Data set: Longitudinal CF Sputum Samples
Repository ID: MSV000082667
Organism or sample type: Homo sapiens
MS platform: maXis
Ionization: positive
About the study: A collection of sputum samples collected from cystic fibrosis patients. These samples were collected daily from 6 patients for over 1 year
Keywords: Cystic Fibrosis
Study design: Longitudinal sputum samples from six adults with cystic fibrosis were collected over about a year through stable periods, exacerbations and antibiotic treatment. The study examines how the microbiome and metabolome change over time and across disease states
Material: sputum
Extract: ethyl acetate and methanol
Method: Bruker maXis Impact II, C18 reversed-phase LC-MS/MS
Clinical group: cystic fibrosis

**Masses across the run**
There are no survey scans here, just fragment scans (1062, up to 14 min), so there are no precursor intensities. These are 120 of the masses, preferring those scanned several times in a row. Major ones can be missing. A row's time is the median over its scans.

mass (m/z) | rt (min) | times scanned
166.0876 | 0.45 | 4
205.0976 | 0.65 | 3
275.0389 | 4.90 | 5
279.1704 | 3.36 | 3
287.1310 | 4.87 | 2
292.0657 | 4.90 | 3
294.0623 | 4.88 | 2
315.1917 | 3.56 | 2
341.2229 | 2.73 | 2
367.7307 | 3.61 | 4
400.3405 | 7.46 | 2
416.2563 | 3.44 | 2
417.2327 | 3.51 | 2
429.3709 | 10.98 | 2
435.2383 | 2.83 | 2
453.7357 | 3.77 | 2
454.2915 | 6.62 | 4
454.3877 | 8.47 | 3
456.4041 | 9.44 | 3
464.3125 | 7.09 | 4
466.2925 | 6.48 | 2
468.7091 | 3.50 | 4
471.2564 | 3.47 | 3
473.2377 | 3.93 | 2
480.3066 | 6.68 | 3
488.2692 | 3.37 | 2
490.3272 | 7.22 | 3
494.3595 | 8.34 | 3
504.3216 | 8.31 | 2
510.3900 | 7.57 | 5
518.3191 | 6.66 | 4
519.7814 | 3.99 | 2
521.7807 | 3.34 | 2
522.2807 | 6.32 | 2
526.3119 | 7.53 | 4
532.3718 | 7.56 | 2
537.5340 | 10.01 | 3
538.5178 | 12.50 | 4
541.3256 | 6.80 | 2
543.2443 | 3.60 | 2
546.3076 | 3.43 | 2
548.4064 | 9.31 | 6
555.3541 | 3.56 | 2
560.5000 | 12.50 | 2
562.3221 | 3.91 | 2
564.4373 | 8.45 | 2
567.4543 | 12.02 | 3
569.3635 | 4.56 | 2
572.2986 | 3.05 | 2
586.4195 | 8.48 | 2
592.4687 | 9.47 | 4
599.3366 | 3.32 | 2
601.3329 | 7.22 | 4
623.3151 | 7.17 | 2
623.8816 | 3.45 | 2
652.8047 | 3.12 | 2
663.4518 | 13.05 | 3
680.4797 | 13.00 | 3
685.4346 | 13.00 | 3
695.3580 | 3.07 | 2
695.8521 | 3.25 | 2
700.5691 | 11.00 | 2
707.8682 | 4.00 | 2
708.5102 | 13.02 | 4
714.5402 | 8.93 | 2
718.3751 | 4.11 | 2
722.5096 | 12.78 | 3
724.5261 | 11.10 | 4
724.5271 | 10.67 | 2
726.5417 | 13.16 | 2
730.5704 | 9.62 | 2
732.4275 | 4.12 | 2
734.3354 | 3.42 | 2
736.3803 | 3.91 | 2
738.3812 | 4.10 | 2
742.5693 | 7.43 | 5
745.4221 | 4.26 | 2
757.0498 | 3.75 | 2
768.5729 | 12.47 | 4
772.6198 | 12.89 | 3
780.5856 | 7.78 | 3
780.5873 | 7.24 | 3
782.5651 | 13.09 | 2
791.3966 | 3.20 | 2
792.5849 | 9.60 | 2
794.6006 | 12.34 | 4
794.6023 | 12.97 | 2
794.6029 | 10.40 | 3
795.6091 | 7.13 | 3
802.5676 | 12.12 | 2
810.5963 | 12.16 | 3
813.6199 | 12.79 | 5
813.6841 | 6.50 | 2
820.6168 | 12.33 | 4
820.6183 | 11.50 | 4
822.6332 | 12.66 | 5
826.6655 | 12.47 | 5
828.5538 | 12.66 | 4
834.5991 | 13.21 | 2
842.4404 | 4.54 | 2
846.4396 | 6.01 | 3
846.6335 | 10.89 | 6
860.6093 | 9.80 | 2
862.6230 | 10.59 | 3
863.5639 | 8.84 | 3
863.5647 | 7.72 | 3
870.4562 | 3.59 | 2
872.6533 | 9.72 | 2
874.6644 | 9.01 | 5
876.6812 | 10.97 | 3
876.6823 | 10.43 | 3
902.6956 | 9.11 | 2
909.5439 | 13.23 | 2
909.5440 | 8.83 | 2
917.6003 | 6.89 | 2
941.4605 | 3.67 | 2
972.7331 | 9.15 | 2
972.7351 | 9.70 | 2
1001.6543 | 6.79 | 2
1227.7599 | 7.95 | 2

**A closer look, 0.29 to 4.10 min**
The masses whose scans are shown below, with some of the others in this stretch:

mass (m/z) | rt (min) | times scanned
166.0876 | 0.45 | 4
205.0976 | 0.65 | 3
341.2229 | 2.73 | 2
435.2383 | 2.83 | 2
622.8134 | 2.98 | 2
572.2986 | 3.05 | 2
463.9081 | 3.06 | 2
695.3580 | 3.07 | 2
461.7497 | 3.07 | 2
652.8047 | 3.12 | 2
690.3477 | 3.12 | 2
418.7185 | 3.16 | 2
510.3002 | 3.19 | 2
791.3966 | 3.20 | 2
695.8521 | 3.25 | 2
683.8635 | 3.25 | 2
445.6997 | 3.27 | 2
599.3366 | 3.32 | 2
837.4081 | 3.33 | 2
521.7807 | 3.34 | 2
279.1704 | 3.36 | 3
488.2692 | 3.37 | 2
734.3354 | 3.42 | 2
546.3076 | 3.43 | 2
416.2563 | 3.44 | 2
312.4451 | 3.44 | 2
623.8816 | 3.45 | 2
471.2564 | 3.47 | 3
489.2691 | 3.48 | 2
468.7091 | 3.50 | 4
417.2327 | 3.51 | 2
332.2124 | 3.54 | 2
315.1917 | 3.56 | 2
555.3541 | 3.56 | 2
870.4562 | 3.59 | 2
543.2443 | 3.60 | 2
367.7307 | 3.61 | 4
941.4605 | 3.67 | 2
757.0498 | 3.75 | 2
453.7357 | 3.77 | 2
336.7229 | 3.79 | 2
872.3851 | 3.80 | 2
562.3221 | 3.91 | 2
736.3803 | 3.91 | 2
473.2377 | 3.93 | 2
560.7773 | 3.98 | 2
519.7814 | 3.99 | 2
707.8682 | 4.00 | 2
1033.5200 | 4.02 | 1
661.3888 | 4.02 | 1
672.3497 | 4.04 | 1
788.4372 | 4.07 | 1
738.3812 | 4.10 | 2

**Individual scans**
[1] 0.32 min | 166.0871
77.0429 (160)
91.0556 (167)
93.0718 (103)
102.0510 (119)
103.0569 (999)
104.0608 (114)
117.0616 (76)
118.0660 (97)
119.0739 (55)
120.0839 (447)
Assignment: Mass differences fit C2H5NO2 to 91.0556. Tentative composition C9H12NO2+. Much of the strong signal is not assigned to this ion.

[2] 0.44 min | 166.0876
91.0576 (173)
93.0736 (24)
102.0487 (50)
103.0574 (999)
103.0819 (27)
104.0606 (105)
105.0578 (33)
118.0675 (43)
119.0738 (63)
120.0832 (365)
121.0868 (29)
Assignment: Mass differences fit CH2O2 to 120.0832. Tentative composition C9H12NO2+. Much of the strong signal is not assigned to this ion.

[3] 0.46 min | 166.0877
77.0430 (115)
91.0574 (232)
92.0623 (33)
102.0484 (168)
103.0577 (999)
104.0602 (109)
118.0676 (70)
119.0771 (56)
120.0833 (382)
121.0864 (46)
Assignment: Mass differences fit CH2O2 to 120.0833. Tentative composition C9H12NO2+. Much of the strong signal is not assigned to this ion.

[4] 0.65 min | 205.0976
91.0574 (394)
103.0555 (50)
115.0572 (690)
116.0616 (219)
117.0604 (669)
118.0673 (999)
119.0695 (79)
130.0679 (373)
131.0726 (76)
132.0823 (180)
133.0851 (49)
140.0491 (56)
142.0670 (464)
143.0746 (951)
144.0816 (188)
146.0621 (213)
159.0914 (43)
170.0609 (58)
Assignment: Tentative composition C11H13N2O2+. A better scan would help confirm this. Much of the strong signal is not assigned to this ion.

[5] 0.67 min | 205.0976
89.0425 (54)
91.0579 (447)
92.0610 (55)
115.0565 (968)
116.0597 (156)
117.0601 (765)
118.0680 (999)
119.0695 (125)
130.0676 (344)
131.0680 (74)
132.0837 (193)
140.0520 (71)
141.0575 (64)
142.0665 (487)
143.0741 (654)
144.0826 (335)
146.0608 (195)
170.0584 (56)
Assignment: Tentative composition C11H13N2O2+. A better scan would help confirm this. Much of the strong signal is not assigned to this ion.

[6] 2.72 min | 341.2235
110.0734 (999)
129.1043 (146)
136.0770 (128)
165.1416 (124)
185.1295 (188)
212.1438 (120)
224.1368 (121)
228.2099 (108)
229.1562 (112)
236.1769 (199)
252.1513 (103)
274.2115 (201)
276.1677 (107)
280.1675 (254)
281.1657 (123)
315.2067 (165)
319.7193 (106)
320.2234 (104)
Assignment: Not annotated.

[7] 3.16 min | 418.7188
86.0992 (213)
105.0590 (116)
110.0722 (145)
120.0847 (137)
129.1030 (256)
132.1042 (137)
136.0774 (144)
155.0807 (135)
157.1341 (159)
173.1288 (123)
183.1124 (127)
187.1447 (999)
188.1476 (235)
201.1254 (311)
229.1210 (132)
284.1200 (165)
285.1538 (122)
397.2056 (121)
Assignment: Fragments with one fitting formula: 157.1341 C8H17N2O+, 129.1030 C6H13N2O+.

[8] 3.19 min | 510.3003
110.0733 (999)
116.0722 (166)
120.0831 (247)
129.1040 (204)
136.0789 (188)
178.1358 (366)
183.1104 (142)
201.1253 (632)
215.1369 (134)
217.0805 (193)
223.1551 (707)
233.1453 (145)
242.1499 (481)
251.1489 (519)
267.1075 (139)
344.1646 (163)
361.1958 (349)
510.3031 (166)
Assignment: C23H40N7O6+; most likely C23H39N7O6 as [M+H]+. No structure assigned.

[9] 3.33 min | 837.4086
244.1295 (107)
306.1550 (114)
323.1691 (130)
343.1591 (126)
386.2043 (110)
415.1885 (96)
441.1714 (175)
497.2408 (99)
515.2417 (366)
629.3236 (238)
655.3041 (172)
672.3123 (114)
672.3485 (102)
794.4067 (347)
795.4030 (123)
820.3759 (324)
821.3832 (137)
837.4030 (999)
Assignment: Mass differences fit C2H2O to 795.4030, HNCO to 794.4067.

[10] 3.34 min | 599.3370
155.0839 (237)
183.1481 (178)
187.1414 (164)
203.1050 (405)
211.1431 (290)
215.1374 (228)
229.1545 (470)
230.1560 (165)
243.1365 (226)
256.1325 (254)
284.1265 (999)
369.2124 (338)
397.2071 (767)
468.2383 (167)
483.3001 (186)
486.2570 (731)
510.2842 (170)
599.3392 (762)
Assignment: C27H47N6O9+; most likely C27H46N6O9 as [M+H]+. No structure assigned. A better scan would help confirm this.

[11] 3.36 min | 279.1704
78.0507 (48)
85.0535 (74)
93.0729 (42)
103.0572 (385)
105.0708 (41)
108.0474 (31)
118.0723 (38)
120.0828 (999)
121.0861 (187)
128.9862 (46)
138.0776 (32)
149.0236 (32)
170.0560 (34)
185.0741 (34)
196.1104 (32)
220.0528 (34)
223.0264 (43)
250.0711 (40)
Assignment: Composition C15H23N2O3+; not identified further. A better scan would help confirm this. Much of the strong signal is not assigned to this ion.

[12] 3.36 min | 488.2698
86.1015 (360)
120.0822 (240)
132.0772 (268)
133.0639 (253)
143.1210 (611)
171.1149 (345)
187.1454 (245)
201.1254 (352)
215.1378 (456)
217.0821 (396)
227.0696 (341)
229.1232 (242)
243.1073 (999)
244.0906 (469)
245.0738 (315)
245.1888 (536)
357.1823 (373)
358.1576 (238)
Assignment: C21H38N5O8+; most likely C21H37N5O8 as [M+H]+. No structure assigned. A better scan would help confirm this.

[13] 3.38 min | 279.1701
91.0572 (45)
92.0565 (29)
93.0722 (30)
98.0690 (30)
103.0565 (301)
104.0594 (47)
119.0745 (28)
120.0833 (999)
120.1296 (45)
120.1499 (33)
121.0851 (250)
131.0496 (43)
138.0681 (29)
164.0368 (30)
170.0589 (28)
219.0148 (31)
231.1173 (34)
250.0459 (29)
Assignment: Composition C15H23N2O3+; not identified further. A better scan would help confirm this. Much of the strong signal is not assigned to this ion.

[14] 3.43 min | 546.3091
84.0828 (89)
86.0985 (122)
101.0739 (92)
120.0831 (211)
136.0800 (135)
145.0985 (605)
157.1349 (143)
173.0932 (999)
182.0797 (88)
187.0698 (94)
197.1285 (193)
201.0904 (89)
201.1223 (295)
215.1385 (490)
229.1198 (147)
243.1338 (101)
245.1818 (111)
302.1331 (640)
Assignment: Tentative composition C24H44N5O9+.

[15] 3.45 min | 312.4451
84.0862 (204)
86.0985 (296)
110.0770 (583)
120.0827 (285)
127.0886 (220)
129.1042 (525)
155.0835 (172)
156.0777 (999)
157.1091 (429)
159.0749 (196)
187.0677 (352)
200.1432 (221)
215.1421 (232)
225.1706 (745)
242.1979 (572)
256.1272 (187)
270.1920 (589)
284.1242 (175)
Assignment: Unknown.

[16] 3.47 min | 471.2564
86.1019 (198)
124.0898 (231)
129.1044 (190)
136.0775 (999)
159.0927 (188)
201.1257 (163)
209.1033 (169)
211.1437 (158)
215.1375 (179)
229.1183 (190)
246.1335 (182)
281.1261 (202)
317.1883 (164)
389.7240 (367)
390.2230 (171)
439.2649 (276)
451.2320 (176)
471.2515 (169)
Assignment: Tentative composition C20H35N6O7+. This spectrum alone may not be enough to confirm it.

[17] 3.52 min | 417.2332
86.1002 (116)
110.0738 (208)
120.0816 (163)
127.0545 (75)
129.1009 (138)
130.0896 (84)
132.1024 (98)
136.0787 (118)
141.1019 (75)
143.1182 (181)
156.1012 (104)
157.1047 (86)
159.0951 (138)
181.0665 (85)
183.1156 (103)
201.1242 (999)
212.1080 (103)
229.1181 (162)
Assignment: Fragments with one fitting formula: 132.1024 C6H14NO2+, 127.0545 C10H7+, 120.0816 C8H10N+. Possible markers: 120.0816 (phenylalanine immonium).

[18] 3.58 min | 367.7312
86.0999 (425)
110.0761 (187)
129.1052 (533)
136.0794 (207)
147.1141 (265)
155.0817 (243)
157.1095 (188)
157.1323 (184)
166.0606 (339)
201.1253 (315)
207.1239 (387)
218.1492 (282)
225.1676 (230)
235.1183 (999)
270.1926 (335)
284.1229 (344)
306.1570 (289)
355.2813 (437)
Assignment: No annotation.

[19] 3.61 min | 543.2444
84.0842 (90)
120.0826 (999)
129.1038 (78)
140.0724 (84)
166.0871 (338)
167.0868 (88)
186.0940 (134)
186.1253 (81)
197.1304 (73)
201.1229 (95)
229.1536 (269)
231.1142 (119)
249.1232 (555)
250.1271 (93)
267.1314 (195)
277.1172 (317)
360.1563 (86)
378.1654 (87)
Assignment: C27H35N4O8+; most likely C27H34N4O8 as [M+H]+. No structure assigned.
Possible structures for C27H34N4O8 [M+H]+ (probability):
  CC(O)C(NC(=O)C(CCC(=O)O)NC(=O)C(N)Cc1ccccc1)C(=O)NC(Cc1ccccc1)C(=O)O (in silico) 16%
  not listed 84%

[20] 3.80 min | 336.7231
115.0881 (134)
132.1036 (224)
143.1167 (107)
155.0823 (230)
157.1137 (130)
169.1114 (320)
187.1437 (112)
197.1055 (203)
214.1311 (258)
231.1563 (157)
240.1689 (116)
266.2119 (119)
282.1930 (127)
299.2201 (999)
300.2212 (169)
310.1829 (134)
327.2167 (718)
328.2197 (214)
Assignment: Unassigned.

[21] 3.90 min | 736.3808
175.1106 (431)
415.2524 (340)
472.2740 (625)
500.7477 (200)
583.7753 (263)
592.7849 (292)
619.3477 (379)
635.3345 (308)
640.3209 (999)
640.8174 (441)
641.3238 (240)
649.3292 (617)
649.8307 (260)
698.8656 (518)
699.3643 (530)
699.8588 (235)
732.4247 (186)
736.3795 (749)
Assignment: Candidate ion formulas, none certain: C45H54NO8+, score 0.09.

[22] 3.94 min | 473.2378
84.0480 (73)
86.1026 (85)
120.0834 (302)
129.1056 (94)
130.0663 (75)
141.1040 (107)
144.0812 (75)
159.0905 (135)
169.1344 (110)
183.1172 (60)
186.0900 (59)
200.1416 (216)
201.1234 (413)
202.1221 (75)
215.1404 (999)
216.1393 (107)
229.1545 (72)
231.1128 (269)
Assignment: C24H33N4O6+; most likely C24H32N4O6 as [M+H]+. No structure assigned.
Possible structures (probability):
  CC(C)C(NC(=O)C1CCCN1C(=O)C(Cc1ccccc1)NC(=O)C1CCC(=O)N1)C(=O)O as [M+H]+ (in silico) 17%
  CC(C)C(NC(=O)C1CCCN1C(=O)C(Cc1ccccc1)NC(=O)C(N)CCC(=O)O)C(=O)O as [M+H-H2O]+ (in silico) 3%
  not listed 80%

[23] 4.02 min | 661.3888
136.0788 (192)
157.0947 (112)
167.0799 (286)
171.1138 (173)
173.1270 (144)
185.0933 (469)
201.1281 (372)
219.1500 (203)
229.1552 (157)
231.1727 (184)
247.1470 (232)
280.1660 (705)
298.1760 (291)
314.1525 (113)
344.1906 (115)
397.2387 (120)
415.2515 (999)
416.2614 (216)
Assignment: C33H53N6O8+; most likely C33H52N6O8 as [M+H]+. No structure assigned. A better scan would help confirm this.

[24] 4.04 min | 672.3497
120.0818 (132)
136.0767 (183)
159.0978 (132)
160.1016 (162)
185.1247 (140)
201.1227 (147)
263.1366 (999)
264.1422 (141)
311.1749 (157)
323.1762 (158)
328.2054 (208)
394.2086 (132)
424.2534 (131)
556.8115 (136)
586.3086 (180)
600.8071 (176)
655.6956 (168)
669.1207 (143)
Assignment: Fragments with one fitting formula: 136.0767 C8H10NO+, 120.0818 C8H10N+. Possible markers: 136.0767 (tyrosine immonium).

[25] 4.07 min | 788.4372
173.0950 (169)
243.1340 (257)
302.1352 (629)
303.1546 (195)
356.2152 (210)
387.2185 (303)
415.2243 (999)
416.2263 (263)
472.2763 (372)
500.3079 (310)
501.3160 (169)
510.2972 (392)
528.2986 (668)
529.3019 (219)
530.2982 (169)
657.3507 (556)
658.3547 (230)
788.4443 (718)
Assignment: C35H62N7O13+; most likely C35H61N7O13 as [M+H]+. No structure assigned. Likely class: Carboxylic acids and derivatives. A better scan would help confirm this.

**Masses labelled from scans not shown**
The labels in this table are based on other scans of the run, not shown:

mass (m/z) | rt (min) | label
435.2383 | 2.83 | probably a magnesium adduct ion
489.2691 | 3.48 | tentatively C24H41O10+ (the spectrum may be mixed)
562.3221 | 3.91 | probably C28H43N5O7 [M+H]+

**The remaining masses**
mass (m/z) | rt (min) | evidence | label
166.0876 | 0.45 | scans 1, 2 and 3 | tentatively C9H12NO2+ (the spectrum may be mixed)
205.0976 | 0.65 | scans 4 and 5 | tentatively C11H13N2O2+ (the spectrum may be mixed)
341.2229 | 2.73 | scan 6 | unassigned
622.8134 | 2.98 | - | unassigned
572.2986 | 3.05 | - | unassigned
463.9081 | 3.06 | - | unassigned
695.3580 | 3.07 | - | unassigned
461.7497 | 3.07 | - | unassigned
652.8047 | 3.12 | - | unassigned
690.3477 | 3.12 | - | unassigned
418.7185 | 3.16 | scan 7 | unassigned
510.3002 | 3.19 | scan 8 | probably C23H39N7O6 [M+H]+
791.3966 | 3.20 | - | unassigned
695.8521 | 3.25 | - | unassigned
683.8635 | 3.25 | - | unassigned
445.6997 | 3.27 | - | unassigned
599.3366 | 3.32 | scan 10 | probably C27H46N6O9 [M+H]+
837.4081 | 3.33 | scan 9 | unassigned
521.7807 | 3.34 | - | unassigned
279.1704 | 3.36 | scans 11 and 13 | probably C15H23N2O3+ (the spectrum may be mixed)
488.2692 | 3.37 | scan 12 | probably C21H37N5O8 [M+H]+
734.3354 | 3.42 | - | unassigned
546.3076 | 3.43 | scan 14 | tentatively C24H44N5O9+
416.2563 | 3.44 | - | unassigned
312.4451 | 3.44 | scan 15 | unassigned
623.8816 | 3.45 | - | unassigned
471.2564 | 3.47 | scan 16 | tentatively C20H35N6O7+
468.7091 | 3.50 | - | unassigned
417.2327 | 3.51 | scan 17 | unassigned
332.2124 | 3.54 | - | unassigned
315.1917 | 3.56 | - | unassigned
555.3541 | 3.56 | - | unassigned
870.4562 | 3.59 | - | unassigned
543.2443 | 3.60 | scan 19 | probably C27H34N4O8 [M+H]+
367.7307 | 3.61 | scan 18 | unassigned
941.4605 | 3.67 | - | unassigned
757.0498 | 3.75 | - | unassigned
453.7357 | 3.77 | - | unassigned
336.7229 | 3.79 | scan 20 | unassigned
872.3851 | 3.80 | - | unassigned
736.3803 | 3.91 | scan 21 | unassigned
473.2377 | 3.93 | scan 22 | probably C24H32N4O6 [M+H]+
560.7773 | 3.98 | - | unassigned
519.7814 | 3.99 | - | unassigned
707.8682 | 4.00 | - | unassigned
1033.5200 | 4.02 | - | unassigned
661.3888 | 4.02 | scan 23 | probably C33H52N6O8 [M+H]+
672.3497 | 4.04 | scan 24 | unassigned
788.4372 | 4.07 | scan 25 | probably C35H61N7O13 [M+H]+
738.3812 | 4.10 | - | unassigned